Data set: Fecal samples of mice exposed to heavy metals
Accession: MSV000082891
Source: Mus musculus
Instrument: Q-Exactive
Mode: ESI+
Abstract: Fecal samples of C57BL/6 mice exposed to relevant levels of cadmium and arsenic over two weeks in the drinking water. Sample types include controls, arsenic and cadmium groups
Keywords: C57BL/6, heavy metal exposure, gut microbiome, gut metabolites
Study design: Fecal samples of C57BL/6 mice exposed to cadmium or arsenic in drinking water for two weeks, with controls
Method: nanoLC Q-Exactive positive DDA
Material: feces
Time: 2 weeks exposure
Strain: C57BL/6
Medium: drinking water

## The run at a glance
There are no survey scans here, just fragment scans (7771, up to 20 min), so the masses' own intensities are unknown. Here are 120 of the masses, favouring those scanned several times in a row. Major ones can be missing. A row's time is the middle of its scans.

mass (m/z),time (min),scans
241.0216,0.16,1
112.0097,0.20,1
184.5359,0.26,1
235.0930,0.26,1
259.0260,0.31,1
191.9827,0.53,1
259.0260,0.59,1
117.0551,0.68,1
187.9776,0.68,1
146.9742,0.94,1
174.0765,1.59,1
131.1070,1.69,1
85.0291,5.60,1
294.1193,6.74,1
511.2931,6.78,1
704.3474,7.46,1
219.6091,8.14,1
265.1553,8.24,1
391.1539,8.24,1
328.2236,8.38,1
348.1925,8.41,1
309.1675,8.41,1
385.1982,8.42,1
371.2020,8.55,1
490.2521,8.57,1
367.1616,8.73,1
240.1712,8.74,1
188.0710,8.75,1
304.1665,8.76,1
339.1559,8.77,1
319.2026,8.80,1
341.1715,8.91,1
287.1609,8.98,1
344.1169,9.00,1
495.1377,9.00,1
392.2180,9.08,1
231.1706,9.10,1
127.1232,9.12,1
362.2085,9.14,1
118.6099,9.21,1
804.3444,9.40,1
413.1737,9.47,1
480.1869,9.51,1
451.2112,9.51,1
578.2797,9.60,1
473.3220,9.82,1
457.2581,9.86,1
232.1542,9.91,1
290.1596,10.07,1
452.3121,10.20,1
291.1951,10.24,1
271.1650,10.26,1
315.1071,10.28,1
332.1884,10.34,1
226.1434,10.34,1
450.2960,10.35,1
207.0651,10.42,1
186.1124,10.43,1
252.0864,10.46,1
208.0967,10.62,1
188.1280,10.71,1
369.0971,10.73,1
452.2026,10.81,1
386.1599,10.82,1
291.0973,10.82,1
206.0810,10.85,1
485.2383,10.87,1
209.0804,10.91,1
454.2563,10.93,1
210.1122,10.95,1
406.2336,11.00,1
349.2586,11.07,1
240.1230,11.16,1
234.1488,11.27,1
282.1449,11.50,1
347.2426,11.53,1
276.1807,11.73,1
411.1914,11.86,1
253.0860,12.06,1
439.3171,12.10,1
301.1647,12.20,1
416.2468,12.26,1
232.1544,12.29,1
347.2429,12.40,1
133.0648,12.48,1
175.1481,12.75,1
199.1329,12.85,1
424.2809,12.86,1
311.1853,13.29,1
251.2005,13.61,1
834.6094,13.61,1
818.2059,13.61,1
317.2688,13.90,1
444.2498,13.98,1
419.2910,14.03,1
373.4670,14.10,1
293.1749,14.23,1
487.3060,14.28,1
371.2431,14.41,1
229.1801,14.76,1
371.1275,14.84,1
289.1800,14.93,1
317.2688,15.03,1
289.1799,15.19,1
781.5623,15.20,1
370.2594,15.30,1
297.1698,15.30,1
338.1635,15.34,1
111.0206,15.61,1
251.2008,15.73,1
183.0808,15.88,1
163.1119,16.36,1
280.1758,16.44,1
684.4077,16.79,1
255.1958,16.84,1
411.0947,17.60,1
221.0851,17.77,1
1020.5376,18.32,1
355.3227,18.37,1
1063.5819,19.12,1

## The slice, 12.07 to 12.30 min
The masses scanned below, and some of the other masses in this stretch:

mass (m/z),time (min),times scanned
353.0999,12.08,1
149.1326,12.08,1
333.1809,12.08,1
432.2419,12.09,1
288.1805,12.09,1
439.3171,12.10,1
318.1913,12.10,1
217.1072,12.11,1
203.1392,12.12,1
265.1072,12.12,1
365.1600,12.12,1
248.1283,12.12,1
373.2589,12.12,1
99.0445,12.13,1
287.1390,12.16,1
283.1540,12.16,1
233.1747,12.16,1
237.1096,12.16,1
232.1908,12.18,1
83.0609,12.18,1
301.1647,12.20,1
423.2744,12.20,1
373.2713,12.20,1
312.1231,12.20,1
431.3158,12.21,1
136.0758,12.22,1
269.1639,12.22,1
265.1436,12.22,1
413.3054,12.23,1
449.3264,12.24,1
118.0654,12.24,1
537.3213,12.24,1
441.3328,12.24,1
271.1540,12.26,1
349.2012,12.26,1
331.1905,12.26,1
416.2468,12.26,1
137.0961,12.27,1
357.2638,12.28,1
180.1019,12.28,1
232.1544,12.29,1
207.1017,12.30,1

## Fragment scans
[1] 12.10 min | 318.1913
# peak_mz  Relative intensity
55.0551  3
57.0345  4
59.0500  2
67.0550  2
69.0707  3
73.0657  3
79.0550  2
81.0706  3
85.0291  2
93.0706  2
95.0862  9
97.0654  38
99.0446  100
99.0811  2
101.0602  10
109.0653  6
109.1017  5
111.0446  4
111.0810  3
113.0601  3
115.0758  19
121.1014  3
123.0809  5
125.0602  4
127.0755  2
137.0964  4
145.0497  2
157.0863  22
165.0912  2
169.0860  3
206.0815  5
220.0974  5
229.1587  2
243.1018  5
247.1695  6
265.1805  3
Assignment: C15H28NO6+; most likely C15H24O6 as [M+NH4]+. No structure assigned. This scan alone may not settle the call. Confidence 0.83.
Peak formulas, by exact mass:
  95.0862 = C7H11+
  97.0654 = C6H9O+
  99.0446 = C5H7O2+
  101.0602 = C5H9O2+
  109.0653 = C7H9O+
  109.1017 = C8H13+
  115.0758 = C6H11O2+
  123.0809 = C8H11O+
  157.0863 = C8H13O3+
  220.0974 = C12H14NO3+

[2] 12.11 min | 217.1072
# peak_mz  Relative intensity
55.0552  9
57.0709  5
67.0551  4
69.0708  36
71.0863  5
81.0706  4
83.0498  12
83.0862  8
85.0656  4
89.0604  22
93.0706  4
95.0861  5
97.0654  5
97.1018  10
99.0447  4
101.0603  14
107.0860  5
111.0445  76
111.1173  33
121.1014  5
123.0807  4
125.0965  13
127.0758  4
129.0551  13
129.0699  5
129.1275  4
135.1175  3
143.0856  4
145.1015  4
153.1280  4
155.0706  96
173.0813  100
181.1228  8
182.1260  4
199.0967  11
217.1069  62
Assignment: C10H17O5+; most likely C10H16O5 as [M+H]+. No structure assigned. Confidence 0.78.
Peak formulas, by exact mass:
  55.0552 = C4H7+
  57.0709 = C4H9+
  69.0708 = C5H9+
  71.0863 = C5H11+
  81.0706 = C6H9+
  83.0498 = C5H7O+
  83.0862 = C6H11+
  85.0656 = C5H9O+
  89.0604 = C4H9O2+
  95.0861 = C7H11+
  97.0654 = C6H9O+
  97.1018 = C7H13+
  99.0447 = C5H7O2+
  101.0603 = C5H9O2+
  107.0860 = C8H11+
  111.0445 = C6H7O2+
  111.1173 = C8H15+
  121.1014 = C9H13+ (loss of CH4O5)
  123.0807 = C8H11O+ (loss of C2H6O4)
  125.0965 = C8H13O+ (loss of C2H4O4)
  129.0551 = C6H9O3+ (loss of C4H8O2)
  155.0706 = C8H11O3+ (loss of C2H6O2)
  173.0813 = C8H13O4+ (loss of C2H4O)
  199.0967 = C10H15O4+ (loss of H2O)
  217.1069 = C10H17O5+ precursor
Possible structures (probability):
  0.31 Lactone G (AA-DEG), O=C1CCCCC(=O)OCCOCCO1 as [M+H]+
  0.08 bis(2-hydroxyethyl) hexanedioate, O=C(CCCCC(=O)OCCO)OCCO as [M+H-H2O]+
  0.61 other

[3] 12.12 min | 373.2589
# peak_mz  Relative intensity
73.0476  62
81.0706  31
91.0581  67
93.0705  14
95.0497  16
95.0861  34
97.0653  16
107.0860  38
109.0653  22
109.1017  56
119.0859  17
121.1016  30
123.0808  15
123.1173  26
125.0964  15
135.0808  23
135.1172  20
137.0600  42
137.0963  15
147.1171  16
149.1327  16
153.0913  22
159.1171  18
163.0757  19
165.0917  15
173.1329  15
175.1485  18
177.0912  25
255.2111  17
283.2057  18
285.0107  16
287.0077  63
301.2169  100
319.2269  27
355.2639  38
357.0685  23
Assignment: C20H37O6+; most likely C20H36O6 as [M+H]+. No structure assigned. Confidence 0.76.
Peak formulas, by exact mass:
  81.0706 = C6H9+
  93.0705 = C7H9+
  95.0497 = C6H7O+
  95.0861 = C7H11+
  97.0653 = C6H9O+
  107.0860 = C8H11+
  109.0653 = C7H9O+
  109.1017 = C8H13+
  119.0859 = C9H11+
  121.1016 = C9H13+
  123.0808 = C8H11O+
  123.1173 = C9H15+
  125.0964 = C8H13O+
  135.0808 = C9H11O+
  135.1172 = C10H15+
  137.0600 = C8H9O2+
  137.0963 = C9H13O+
  147.1171 = C11H15+
  149.1327 = C11H17+
  153.0913 = C9H13O2+
  159.1171 = C12H15+
  163.0757 = C10H11O2+
  165.0917 = C10H13O2+
  173.1329 = C13H17+
  175.1485 = C13H19+
  177.0912 = C11H13O2+
  255.2111 = C19H27+
  283.2057 = C20H27O+
  301.2169 = C20H29O2+
  319.2269 = C20H31O3+ (loss of 3 H2O)

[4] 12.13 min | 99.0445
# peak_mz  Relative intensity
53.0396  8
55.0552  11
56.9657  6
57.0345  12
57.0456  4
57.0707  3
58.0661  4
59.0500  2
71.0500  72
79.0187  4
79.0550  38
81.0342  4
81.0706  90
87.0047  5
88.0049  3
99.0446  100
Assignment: Tentative composition C5H7O2+.

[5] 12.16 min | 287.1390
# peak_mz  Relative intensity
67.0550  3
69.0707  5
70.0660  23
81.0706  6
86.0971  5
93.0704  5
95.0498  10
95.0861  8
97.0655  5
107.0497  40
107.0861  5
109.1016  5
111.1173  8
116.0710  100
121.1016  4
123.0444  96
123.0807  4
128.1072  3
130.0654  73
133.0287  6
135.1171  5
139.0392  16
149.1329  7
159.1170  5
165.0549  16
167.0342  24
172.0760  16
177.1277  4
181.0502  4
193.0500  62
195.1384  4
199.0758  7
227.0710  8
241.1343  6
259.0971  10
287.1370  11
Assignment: [M+H]+ of C16H18N2O3, probably 1-[3-(1H-indol-3-yl)propanoyl]pyrrolidine-2-carboxylic acid, O=C(O)C1CCCN1C(=O)CCc1c[nH]c2ccccc12. Confidence 0.72.
Peak formulas, by exact mass:
  69.0707 = C5H9+
  70.0660 = C4H8N+ pyrrolinium (proline/pyrrolidine immonium)
  81.0706 = C6H9+
  86.0971 = C5H12N+
  93.0704 = C7H9+
  95.0498 = C6H7O+
  95.0861 = C7H11+
  97.0655 = C6H9O+
  107.0497 = C7H7O+
  107.0861 = C8H11+
  109.1016 = C8H13+
  111.1173 = C8H15+
  116.0710 = C5H10NO2+
  121.1016 = C9H13+
  123.0444 = C7H7O2+
  123.0807 = C8H11O+
  130.0654 = C9H8N+ indolylmethyl (quinolinium)
  133.0287 = C8H5O2+
  135.1171 = C10H15+
  139.0392 = C7H7O3+
  159.1170 = C12H15+
  165.0549 = C9H9O3+
  172.0760 = C11H10NO+
  199.0758 = C13H11O2+ (loss of C3H8N2O)
  227.0710 = C14H11O3+ (loss of C2H8N2)
  241.1343 = C15H17N2O+ (loss of CH2O2)
  287.1370 = C16H19N2O3+ precursor
Possible structures for C16H18N2O3 [M+H]+ (probability):
  0.72 1-[3-(1H-indol-3-yl)propanoyl]pyrrolidine-2-carboxylic acid, O=C(O)C1CCCN1C(=O)CCc1c[nH]c2ccccc12
  0.03 1-[3-(1H-indol-5-yl)propanoyl]pyrrolidine-2-carboxylic acid, O=C(O)C1CCCN1C(=O)CCc1ccc2[nH]ccc2c1
  0.25 other

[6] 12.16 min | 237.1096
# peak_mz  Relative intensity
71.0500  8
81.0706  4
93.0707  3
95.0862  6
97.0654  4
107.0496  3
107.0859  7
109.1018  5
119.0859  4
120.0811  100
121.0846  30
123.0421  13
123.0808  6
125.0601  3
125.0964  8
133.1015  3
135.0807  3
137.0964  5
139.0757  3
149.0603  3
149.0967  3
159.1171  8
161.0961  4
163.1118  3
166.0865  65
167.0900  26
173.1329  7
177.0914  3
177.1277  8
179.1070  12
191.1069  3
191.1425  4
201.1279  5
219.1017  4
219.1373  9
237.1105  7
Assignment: Fragments with one fitting formula: 120.0811 C8H10N+, 107.0859 C8H11+, 95.0862 C7H11+, 71.0500 C4H7O+.

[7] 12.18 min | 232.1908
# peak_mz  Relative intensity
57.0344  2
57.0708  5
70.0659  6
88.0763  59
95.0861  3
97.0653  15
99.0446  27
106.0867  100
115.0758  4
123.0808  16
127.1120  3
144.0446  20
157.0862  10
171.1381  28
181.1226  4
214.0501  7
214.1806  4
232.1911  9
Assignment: [M+H]+ of C12H25NO3, probably N,N-bis(2-hydroxyethyl)octanamide, CCCCCCCC(=O)N(CCO)CCO. Confidence 0.74. Likely class: Fatty Acyls.
Peak formulas, by exact mass:
  57.0708 = C4H9+
  70.0659 = C4H8N+
  88.0763 = C4H10NO+
  97.0653 = C6H9O+
  99.0446 = C5H7O2+
  106.0867 = C4H12NO2+
  115.0758 = C6H11O2+
  123.0808 = C8H11O+
  171.1381 = C10H19O2+ (loss of C2H7NO)
  232.1911 = C12H26NO3+ precursor
Possible structures for C12H25NO3 [M+H]+ (probability):
  0.74 N,N-bis(2-hydroxyethyl)octanamide, CCCCCCCC(=O)N(CCO)CCO
  0.26 other

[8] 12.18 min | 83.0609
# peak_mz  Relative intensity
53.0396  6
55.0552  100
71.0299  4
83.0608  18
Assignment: C4H7N2+; most likely C4H6N2 as [M+H]+. No structure assigned.

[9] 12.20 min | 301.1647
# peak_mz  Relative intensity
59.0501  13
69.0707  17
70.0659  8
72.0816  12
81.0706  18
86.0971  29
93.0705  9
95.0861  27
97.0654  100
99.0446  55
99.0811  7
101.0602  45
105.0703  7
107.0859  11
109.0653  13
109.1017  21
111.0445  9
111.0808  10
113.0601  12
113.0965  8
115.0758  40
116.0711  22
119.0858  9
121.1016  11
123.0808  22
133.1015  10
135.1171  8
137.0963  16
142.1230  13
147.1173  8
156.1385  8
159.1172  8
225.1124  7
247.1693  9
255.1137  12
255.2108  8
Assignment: Precursor loses C6H12O6 to 121.1016. Fragments with one fitting formula: 147.1173 C11H15+, 135.1171 C10H15+, 133.1015 C10H13+, 121.1016 C9H13+, 119.0858 C9H11+, 116.0711 C5H10NO2+, 109.1017 C8H13+, 109.0653 C7H9O+, 107.0859 C8H11+, 105.0703 C8H9+, 101.0602 C5H9O2+, 99.0811 C6H11O+, 99.0446 C5H7O2+, 97.0654 C6H9O+, 95.0861 C7H11+, 93.0705 C7H9+, 86.0971 C5H12N+, 81.0706 C6H9+, 72.0816 C4H10N+, 70.0659 C4H8N+, 69.0707 C5H9+, 59.0501 C3H7O+.

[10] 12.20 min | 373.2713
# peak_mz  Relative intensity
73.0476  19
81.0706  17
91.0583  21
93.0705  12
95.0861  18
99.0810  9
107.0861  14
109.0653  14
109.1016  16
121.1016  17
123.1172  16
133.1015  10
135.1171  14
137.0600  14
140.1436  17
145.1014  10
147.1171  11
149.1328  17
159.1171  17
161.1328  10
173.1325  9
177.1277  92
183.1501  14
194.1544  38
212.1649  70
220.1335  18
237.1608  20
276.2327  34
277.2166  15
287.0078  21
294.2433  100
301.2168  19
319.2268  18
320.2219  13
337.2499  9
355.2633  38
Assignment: Precursor loses H2O to 355.2633. Fragments with one fitting formula: 173.1325 C13H17+, 161.1328 C12H17+, 159.1171 C12H15+, 149.1328 C11H17+, 147.1171 C11H15+, 145.1014 C11H13+, 140.1436 C9H18N+, 135.1171 C10H15+, 133.1015 C10H13+, 123.1172 C9H15+, 121.1016 C9H13+, 109.1016 C8H13+, 107.0861 C8H11+, 99.0810 C6H11O+, 95.0861 C7H11+, 93.0705 C7H9+, 81.0706 C6H9+. Tentative formulas, best first: C19H37N2O5+, score 0.17.

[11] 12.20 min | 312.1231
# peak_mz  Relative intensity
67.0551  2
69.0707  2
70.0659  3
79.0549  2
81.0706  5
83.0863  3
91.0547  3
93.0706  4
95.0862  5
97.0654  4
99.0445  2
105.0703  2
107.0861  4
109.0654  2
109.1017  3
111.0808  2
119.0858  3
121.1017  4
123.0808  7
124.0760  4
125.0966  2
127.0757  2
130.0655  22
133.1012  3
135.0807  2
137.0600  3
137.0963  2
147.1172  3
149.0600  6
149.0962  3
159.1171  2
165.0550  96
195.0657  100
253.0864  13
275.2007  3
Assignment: C18H18NO4+; most likely C18H17NO4 as [M+H]+. No structure assigned. Confidence 0.89.
Peak formulas, by exact mass:
  81.0706 = C6H9+
  93.0706 = C7H9+
  95.0862 = C7H11+
  107.0861 = C8H11+
  121.1017 = C9H13+
  123.0808 = C8H11O+
  130.0655 = C9H8N+
  149.0600 = C9H9O2+
  165.0550 = C9H9O3+
  195.0657 = C10H11O4+
  253.0864 = C16H13O3+ (loss of C2H5NO)

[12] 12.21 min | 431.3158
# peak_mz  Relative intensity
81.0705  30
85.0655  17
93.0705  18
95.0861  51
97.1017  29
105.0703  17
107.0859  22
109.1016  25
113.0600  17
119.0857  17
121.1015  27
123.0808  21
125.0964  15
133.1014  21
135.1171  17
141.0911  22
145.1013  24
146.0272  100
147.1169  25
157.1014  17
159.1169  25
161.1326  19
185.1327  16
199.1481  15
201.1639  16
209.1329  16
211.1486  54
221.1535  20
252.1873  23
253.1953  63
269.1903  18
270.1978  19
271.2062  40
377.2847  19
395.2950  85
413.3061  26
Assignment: The ion is C27H43O4+. Confidence 1.00. Likely class: Steroids and steroid derivatives.
Peak formulas, by exact mass:
  81.0705 = C6H9+
  85.0655 = C5H9O+
  93.0705 = C7H9+
  95.0861 = C7H11+
  97.1017 = C7H13+
  105.0703 = C8H9+
  107.0859 = C8H11+
  109.1016 = C8H13+
  113.0600 = C6H9O2+
  119.0857 = C9H11+
  121.1015 = C9H13+
  123.0808 = C8H11O+
  125.0964 = C8H13O+
  133.1014 = C10H13+
  135.1171 = C10H15+
  141.0911 = C8H13O2+
  145.1013 = C11H13+
  147.1169 = C11H15+
  157.1014 = C12H13+
  159.1169 = C12H15+
  161.1326 = C12H17+
  185.1327 = C14H17+
  199.1481 = C15H19+
  201.1639 = C15H21+
  209.1329 = C16H17+
  211.1486 = C16H19+
  221.1535 = C14H21O2+
  252.1873 = C19H24+•
  253.1953 = C19H25+
  269.1903 = C19H25O+
  270.1978 = C19H26O+•
  271.2062 = C19H27O+
  377.2847 = C27H37O+ (loss of 3 H2O)
  395.2950 = C27H39O2+ (loss of 2 H2O)
  413.3061 = C27H41O3+ (loss of H2O)

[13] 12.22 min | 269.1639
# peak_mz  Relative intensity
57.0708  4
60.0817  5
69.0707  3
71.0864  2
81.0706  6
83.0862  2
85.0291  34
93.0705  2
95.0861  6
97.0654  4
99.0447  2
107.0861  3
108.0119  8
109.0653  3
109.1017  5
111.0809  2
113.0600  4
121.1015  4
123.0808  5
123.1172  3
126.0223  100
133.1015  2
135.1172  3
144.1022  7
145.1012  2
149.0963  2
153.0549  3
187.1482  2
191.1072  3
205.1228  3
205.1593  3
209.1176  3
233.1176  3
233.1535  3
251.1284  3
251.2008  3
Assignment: Fragments with one fitting formula: 109.1017 C8H13+, 95.0861 C7H11+, 81.0706 C6H9+.

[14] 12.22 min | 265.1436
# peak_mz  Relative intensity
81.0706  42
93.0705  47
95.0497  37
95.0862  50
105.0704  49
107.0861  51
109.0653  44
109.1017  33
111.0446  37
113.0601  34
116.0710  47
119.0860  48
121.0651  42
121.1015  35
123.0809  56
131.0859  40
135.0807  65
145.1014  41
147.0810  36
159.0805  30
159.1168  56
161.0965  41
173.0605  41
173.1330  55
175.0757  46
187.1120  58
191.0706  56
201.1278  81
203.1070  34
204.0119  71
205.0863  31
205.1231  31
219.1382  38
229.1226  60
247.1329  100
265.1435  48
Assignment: Precursor loses H2O to 247.1329, 2 H2O to 229.1226, CH2O2 + H2O to 201.1278, C6H10O4 to 119.0860. Fragments with one fitting formula: 173.1330 C13H17+, 159.1168 C12H15+, 145.1014 C11H13+, 131.0859 C10H11+, 121.1015 C9H13+, 119.0860 C9H11+, 116.0710 C5H10NO2+, 109.1017 C8H13+, 107.0861 C8H11+, 105.0704 C8H9+, 95.0862 C7H11+, 95.0497 C6H7O+, 93.0705 C7H9+, 81.0706 C6H9+.

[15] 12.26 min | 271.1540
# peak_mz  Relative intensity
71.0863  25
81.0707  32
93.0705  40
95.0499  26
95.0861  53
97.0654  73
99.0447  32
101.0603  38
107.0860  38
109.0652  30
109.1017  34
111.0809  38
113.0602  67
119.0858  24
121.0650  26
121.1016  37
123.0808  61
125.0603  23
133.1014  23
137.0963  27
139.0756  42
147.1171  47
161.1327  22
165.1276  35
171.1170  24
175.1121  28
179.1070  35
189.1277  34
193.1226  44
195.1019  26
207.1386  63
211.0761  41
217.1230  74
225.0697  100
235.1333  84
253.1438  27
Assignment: Tentative composition C14H23O5+. Confidence 0.56.
Peak formulas, by exact mass:
  71.0863 = C5H11+
  81.0707 = C6H9+
  93.0705 = C7H9+
  95.0499 = C6H7O+
  95.0861 = C7H11+
  97.0654 = C6H9O+
  99.0447 = C5H7O2+
  101.0603 = C5H9O2+
  107.0860 = C8H11+
  109.0652 = C7H9O+
  109.1017 = C8H13+
  111.0809 = C7H11O+
  113.0602 = C6H9O2+
  119.0858 = C9H11+
  121.0650 = C8H9O+
  121.1016 = C9H13+
  123.0808 = C8H11O+
  125.0603 = C7H9O2+
  133.1014 = C10H13+
  137.0963 = C9H13O+
  139.0756 = C8H11O2+
  147.1171 = C11H15+
  161.1327 = C12H17+
  165.1276 = C11H17O+
  171.1170 = C13H15+
  175.1121 = C12H15O+
  179.1070 = C11H15O2+ (loss of C3H8O3)
  189.1277 = C13H17O+
  193.1226 = C12H17O2+ (loss of C2H6O3)
  195.1019 = C11H15O3+ (loss of C3H8O2)
  207.1386 = C13H19O2+ (loss of CH2O2 + H2O)
  217.1230 = C14H17O2+ (loss of 3 H2O)
  235.1333 = C14H19O3+ (loss of 2 H2O)
  253.1438 = C14H21O4+ (loss of H2O)

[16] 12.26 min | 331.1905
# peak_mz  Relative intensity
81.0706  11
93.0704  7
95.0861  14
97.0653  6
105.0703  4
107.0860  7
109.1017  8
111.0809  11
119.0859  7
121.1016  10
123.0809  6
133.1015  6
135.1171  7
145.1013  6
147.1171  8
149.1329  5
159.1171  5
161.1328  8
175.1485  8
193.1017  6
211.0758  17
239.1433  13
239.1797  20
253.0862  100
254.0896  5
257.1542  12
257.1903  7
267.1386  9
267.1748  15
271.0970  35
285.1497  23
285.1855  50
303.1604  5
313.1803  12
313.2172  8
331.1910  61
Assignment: The ion is C20H27O4+. Confidence 0.99.
Peak formulas, by exact mass:
  81.0706 = C6H9+
  93.0704 = C7H9+
  95.0861 = C7H11+
  97.0653 = C6H9O+
  105.0703 = C8H9+
  107.0860 = C8H11+
  109.1017 = C8H13+
  111.0809 = C7H11O+
  119.0859 = C9H11+
  121.1016 = C9H13+
  123.0809 = C8H11O+
  133.1015 = C10H13+
  135.1171 = C10H15+
  145.1013 = C11H13+
  147.1171 = C11H15+
  149.1329 = C11H17+
  159.1171 = C12H15+
  161.1328 = C12H17+
  175.1485 = C13H19+
  239.1433 = C17H19O+ (loss of C3H8O3)
  239.1797 = C18H23+ (loss of C2H4O4)
  257.1542 = C17H21O2+ (loss of C3H6O2)
  257.1903 = C18H25O+ (loss of C2H2O3)
  267.1386 = C18H19O2+
  267.1748 = C19H23O+ (loss of CH2O2 + H2O)
  285.1497 = C18H21O3+ (loss of C2H6O)
  285.1855 = C19H25O2+ (loss of CH2O2)
  303.1604 = C18H23O4+ (loss of C2H4)
  313.1803 = C20H25O3+ (loss of H2O)
  331.1910 = C20H27O4+ precursor

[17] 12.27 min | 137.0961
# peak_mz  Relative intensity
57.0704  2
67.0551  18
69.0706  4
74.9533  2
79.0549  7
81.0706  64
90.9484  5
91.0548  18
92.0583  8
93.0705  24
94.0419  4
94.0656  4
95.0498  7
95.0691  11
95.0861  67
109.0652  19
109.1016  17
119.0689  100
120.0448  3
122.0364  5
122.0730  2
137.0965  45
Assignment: C9H13O+; most likely C9H12O as [M+H]+. No structure assigned. Confidence 0.75.
Peak formulas, by exact mass:
  67.0551 = C5H7+ (loss of C4H6O)
  79.0549 = C6H7+ (loss of C3H6O)
  81.0706 = C6H9+ (loss of C3H4O)
  91.0548 = C7H7+ (loss of C2H6O)
  93.0705 = C7H9+ (loss of C2H4O)
  95.0498 = C6H7O+ (loss of C3H6)
  95.0861 = C7H11+ (loss of C2H2O)
  109.0652 = C7H9O+ (loss of C2H4)
  109.1016 = C8H13+ (loss of CO)
  137.0965 = C9H13O+ precursor
Possible structures for C9H12O [M+H]+ (probability):
  0.06 1-Phenyl-1-propanol, CCC(O)c1ccccc1
  0.04 4-ethylbenzyl alcohol, CCc1ccc(CO)cc1
  0.03 Cc1ccc(C(C)O)cc1
  0.87 other

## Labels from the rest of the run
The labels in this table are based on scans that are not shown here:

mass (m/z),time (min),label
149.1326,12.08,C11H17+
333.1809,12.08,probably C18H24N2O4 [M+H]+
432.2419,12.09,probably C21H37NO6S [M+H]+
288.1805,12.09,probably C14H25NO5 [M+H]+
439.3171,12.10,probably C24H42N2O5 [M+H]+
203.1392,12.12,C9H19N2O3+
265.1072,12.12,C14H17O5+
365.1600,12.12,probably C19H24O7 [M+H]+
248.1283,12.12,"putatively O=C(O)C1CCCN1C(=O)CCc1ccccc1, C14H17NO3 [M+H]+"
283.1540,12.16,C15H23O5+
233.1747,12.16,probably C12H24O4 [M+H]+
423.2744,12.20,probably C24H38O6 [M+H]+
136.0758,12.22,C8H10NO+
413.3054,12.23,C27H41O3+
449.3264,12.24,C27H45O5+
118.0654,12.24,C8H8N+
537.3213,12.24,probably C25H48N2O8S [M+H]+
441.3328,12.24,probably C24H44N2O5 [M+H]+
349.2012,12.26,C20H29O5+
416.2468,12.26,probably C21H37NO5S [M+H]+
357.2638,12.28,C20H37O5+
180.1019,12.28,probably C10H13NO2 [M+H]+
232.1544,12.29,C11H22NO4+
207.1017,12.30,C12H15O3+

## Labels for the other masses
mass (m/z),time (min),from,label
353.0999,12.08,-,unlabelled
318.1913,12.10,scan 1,probably C15H24O6 [M+NH4]+
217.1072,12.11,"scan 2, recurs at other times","probably C10H16O5 [M+H]+ (perhaps background, or a peak's tail)"
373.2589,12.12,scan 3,probably C20H36O6 [M+H]+
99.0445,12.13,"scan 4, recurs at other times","tentatively C5H7O2+ (perhaps background, or a peak's tail)"
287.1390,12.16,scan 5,"likely 1-[3-(1H-indol-3-yl)propanoyl]pyrrolidine-2-carboxylic acid, C16H18N2O3 [M+H]+"
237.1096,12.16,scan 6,unlabelled
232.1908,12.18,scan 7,"likely N,N-bis(2-hydroxyethyl)octanamide, C12H25NO3 [M+H]+, usually a lab contaminant"
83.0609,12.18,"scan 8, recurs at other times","probably C4H6N2 [M+H]+ (perhaps background, or a peak's tail)"
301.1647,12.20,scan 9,unlabelled
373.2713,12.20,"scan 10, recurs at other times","unlabelled (perhaps background, or a peak's tail)"
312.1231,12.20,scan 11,probably C18H17NO4 [M+H]+
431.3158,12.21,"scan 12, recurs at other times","C27H43O4+ (perhaps background, or a peak's tail)"
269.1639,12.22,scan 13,unlabelled
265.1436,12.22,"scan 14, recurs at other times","unlabelled (perhaps background, or a peak's tail)"
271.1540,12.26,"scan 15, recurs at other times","tentatively C14H23O5+ (perhaps background, or a peak's tail)"
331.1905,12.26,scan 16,C20H27O4+
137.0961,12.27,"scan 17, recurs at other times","probably C9H12O [M+H]+ (perhaps background, or a peak's tail)"